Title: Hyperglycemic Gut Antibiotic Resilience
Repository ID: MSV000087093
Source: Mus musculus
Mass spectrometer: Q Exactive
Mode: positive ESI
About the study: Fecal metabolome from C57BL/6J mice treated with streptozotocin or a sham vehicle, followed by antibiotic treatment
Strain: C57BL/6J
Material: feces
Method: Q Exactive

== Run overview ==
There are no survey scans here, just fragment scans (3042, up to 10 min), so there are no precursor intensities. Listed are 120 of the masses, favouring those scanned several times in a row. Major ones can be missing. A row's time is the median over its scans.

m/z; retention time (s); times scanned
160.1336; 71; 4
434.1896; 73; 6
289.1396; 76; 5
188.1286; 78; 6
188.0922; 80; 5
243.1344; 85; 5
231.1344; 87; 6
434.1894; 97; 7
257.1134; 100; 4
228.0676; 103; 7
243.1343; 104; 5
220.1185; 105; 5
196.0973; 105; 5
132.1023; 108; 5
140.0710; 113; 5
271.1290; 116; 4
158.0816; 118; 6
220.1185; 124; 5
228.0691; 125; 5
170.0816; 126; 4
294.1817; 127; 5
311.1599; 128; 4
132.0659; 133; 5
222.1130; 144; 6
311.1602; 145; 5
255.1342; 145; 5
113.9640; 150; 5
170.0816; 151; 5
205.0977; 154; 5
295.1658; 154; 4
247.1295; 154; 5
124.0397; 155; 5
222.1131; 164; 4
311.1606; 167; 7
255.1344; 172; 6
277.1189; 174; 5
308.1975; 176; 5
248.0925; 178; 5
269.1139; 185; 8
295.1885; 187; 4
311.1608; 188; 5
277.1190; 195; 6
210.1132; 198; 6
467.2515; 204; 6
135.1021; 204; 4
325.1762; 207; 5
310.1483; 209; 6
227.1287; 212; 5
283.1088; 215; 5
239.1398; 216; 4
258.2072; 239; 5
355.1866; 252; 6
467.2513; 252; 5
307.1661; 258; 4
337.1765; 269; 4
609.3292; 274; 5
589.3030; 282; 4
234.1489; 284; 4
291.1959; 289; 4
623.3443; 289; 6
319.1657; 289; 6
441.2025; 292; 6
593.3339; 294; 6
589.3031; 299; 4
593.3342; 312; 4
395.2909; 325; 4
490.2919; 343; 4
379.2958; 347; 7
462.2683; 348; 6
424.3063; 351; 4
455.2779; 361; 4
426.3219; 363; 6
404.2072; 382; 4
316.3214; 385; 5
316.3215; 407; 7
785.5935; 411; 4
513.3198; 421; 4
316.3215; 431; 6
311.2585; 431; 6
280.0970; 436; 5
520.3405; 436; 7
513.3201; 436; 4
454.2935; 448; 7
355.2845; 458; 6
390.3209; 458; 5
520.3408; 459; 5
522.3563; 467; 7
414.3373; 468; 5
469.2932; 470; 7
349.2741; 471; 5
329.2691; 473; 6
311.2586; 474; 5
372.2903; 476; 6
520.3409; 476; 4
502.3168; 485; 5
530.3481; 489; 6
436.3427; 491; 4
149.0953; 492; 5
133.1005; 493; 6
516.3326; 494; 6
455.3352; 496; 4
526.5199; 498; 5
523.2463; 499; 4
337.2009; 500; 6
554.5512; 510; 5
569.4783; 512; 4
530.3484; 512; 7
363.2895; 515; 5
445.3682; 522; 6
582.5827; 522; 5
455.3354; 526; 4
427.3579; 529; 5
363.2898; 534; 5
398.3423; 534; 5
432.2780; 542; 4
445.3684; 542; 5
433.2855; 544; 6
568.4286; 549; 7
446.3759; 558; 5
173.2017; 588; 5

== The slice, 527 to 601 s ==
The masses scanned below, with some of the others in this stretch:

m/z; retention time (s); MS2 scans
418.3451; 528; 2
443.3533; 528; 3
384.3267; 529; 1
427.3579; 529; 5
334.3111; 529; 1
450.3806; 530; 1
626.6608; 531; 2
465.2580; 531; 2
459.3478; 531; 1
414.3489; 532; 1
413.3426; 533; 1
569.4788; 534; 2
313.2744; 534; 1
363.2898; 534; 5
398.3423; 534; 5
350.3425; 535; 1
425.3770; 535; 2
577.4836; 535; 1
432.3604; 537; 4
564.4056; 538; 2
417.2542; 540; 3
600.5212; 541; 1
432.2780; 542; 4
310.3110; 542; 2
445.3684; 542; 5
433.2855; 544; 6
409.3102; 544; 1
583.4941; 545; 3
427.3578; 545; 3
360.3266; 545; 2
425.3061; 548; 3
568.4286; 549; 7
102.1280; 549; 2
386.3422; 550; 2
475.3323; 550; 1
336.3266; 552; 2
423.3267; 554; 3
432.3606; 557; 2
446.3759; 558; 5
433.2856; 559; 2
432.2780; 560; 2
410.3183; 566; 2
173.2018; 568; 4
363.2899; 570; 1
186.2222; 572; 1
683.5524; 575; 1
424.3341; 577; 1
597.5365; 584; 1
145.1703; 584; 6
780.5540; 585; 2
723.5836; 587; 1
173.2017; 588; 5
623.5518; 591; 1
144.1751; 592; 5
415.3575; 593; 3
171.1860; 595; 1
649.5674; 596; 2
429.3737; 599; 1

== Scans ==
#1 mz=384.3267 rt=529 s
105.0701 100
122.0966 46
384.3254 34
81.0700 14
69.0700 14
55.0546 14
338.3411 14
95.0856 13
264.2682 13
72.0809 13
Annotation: The ion is C26H42NO+. Estimated probability 1.00. Class: Fatty Acyls.

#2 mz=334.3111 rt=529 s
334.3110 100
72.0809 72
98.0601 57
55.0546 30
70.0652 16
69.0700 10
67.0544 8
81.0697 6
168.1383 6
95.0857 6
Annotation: The ion is C22H40NO+. Estimated probability 1.00. Class: Pyrrolidines.

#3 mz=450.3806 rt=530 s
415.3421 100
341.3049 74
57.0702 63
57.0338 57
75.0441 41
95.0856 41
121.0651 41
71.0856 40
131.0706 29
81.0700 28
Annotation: Losses from the precursor: H2O + NH3 to 415.3421. [M+NH4]+ of C24H48O6; a weak lead is 3-(2,3-Dihydroxypropoxy)-2-hydroxypropyl stearate, CCCCCCCCCCCCCCCCCC(=O)OCC(O)COCC(O)CO or something close to it. Estimated probability 0.53. Class: Glycerolipids.

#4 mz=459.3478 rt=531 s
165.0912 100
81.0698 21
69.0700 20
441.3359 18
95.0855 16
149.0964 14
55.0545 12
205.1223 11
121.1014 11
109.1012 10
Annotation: The ion is C29H47O4+. Estimated probability 1.00.

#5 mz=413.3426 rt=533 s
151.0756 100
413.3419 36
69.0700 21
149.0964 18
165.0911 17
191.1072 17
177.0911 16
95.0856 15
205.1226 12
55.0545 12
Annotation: The ion is C28H45O2+. Estimated probability 0.99.

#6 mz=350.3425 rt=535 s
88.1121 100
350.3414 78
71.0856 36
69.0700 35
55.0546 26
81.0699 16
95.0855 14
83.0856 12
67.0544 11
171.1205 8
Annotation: [M+H]+ of C23H43NO. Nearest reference: *NCCCCC with * = one 18:2 acyl chain; the fit is partial.

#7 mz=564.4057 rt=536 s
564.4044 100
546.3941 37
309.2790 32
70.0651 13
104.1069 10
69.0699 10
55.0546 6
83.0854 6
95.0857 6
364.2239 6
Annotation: The ion is C36H54NO4+. Estimated probability 0.92.

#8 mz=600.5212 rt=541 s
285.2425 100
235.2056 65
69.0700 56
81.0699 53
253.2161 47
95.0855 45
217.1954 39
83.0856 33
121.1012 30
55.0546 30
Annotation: Likely formula C35H66O6 ([M+NH4]+, ion C35H70NO6+). Estimated probability 0.84.

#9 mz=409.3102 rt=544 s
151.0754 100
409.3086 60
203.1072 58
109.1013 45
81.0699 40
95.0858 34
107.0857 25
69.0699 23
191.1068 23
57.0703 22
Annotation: The ion is C28H41O2+. Estimated probability 0.99. Class: Prenol lipids.
Chance of each structure for C28H42O3 [M+H-H2O]+:
  13'-Hydroxy-gamma-tocotrienol, CC(=CCCC(C)=CCCC(C)=CCCC1(C)CCc2cc(O)c(C)c(C)c2O1)CO 0.12
  other 0.88

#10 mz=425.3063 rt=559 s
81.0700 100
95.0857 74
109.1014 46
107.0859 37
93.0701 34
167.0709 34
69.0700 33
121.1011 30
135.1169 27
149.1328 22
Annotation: Likely formula C28H40O3 ([M+H]+, ion C28H41O3+). Estimated probability 0.90. Class: Prenol lipids.
Chance of each structure for C28H40O3 [M+H]+:
  COC1=CC(=O)C(C)=C(CC=C(C)CCC=C(C)CCC=C(C)CCC=C(C)C)C1=O 0.45
  COC1=CC(=O)C(CC=C(C)CCC=C(C)CCC=C(C)CCC=C(C)C)=C(C)C1=O (in silico) 0.03
  other 0.52

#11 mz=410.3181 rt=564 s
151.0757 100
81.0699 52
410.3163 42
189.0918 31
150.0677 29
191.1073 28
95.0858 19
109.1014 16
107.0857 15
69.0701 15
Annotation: Formula only (level 4): ion C28H42O2+; adduct uncertain.

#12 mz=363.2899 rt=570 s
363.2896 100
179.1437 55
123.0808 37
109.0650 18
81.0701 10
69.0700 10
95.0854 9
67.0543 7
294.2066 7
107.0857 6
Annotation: The ion is C23H39O3+. Estimated probability 1.00. Class: Fatty Acyls.

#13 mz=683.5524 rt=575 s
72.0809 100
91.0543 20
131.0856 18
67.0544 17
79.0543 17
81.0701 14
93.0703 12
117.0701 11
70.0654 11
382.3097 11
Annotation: Fragments with one fitting formula: 131.0856 C10H11+, 91.0543 C7H7+, 79.0543 C6H7+, 72.0809 C4H10N+, 67.0544 C5H7+. Ranked ion formulas (unconfirmed): C46H71N2O2+ 0.16. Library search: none.

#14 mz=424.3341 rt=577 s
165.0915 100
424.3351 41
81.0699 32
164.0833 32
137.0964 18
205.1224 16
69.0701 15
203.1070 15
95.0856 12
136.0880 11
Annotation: The ion is best explained as C29H44O2+.

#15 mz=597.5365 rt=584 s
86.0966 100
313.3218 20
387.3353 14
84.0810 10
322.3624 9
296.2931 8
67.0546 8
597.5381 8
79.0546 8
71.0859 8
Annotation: Formula only (level 4): C39H68N2O2, [M+H]+.

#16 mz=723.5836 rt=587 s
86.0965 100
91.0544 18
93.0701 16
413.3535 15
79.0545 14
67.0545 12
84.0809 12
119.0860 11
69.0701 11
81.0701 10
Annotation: Fragments with one fitting formula: 93.0701 C7H9+, 91.0544 C7H7+, 86.0965 C5H12N+, 79.0545 C6H7+, 67.0545 C5H7+. No confident formula. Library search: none.

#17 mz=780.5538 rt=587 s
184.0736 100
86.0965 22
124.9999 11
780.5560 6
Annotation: Level 3: PC 36:5 | C44H78NO8P | [M+H]+.

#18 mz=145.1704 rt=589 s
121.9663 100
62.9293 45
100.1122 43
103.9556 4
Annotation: Losses from the precursor: C2H7N to 100.1122. Likely formula C8H20N2 ([M+H]+, ion C8H21N2+). Some main peaks are unassigned, so the spectrum may be mixed.

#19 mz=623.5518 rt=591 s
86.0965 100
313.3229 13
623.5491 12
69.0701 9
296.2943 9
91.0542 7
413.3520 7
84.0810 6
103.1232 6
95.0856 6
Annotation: Fragments with one fitting formula: 103.1232 C5H15N2+, 91.0542 C7H7+, 86.0965 C5H12N+, 84.0810 C5H10N+, 69.0701 C5H9+. Ranked ion formulas (unconfirmed): C41H71N2O2+ 0.43. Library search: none.

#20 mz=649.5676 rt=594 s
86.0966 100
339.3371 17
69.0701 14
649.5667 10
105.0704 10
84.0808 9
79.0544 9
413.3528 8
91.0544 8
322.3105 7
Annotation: Fragments with one fitting formula: 105.0704 C8H9+, 86.0966 C5H12N+, 84.0808 C5H10N+, 79.0544 C6H7+, 69.0701 C5H9+. Ranked ion formulas (unconfirmed): C43H73N2O2+ 0.65. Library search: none.

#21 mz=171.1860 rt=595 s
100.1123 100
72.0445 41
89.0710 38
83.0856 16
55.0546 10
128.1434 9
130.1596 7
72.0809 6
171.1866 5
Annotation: Likely formula C10H22N2 ([M+H]+, ion C10H23N2+). Estimated probability 0.87.

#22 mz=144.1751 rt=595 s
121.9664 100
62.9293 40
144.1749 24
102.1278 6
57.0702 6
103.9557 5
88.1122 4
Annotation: Tentative composition C9H22N+. Some main peaks are unassigned, so the spectrum may be mixed.

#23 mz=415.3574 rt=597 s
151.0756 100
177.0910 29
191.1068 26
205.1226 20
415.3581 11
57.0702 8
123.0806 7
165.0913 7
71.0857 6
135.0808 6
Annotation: The ion is C28H47O2+. Estimated probability 0.99.
Chance of each structure for C28H46O2 [M+H]+:
  CC(C)=CCCC(C)CCCC(C)CCCC1(C)CCc2cc(O)c(C)c(C)c2O1 0.15
  CC(C)=CCCC(C)CCCC(C)CCCC1(C)CCc2c(C)c(O)cc(C)c2O1 0.07
  other 0.78

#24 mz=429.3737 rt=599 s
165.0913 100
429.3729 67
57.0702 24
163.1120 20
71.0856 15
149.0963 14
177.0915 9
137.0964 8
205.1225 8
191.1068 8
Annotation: Tentative composition C29H49O2+. Estimated probability 0.60.

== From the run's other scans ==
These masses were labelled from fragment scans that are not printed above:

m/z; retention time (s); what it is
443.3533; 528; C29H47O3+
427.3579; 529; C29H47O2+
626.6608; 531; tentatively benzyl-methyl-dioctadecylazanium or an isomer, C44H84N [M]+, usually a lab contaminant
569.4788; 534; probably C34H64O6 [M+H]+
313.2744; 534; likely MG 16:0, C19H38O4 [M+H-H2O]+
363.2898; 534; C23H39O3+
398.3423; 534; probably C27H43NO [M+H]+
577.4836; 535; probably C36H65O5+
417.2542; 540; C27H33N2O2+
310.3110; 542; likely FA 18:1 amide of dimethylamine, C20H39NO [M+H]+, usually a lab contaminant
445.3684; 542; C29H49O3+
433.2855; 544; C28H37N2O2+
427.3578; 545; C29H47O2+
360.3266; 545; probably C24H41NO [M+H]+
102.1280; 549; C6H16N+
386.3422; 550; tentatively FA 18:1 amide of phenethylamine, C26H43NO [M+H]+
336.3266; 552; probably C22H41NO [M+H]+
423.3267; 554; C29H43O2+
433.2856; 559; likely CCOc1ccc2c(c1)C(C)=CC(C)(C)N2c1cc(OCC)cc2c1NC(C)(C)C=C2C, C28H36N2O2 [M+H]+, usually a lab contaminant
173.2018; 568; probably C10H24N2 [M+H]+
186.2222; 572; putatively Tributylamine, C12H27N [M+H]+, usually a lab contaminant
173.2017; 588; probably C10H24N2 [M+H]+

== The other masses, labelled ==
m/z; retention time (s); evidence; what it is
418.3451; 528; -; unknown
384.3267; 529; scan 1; C26H42NO+
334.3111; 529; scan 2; C22H40NO+
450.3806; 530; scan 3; tentatively 3-(2,3-Dihydroxypropoxy)-2-hydroxypropyl stearate or an isomer, C24H48O6 [M+NH4]+, usually a lab contaminant
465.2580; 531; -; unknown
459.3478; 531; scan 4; C29H47O4+
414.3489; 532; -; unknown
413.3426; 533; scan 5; C28H45O2+
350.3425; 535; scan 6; probably C23H43NO [M+H]+
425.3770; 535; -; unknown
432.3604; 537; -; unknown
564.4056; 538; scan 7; C36H54NO4+
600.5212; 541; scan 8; probably C35H66O6 [M+NH4]+
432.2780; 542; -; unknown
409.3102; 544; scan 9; C28H41O2+
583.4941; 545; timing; probably [M+H]+ of the molecule that gives 600.5212 (C35H66O6)
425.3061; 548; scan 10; probably C28H40O3 [M+H]+
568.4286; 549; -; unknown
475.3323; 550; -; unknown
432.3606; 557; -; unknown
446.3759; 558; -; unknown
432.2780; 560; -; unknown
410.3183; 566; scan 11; C28H42O2+
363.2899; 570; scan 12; C23H39O3+
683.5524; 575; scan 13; unknown
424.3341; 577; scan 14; C29H44O2+
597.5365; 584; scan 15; probably C39H68N2O2 [M+H]+
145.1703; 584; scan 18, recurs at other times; probably C8H20N2 [M+H]+ (the spectrum may be mixed) (perhaps background, or a peak's tail)
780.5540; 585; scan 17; PC 36:5, C44H78NO8P [M+H]+
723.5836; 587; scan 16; unknown
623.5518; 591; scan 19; unknown
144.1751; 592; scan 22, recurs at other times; tentatively C9H22N+ (the spectrum may be mixed) (perhaps background, or a peak's tail)
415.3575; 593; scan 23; C28H47O2+
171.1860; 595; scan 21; probably C10H22N2 [M+H]+
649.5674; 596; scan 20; unknown
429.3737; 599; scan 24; tentatively C29H49O2+

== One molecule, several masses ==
- At 541 s, 2 masses probably come from one molecule, C35H66O6: 600.5212 [M+NH4]+ and 583.4941 [M+H]+.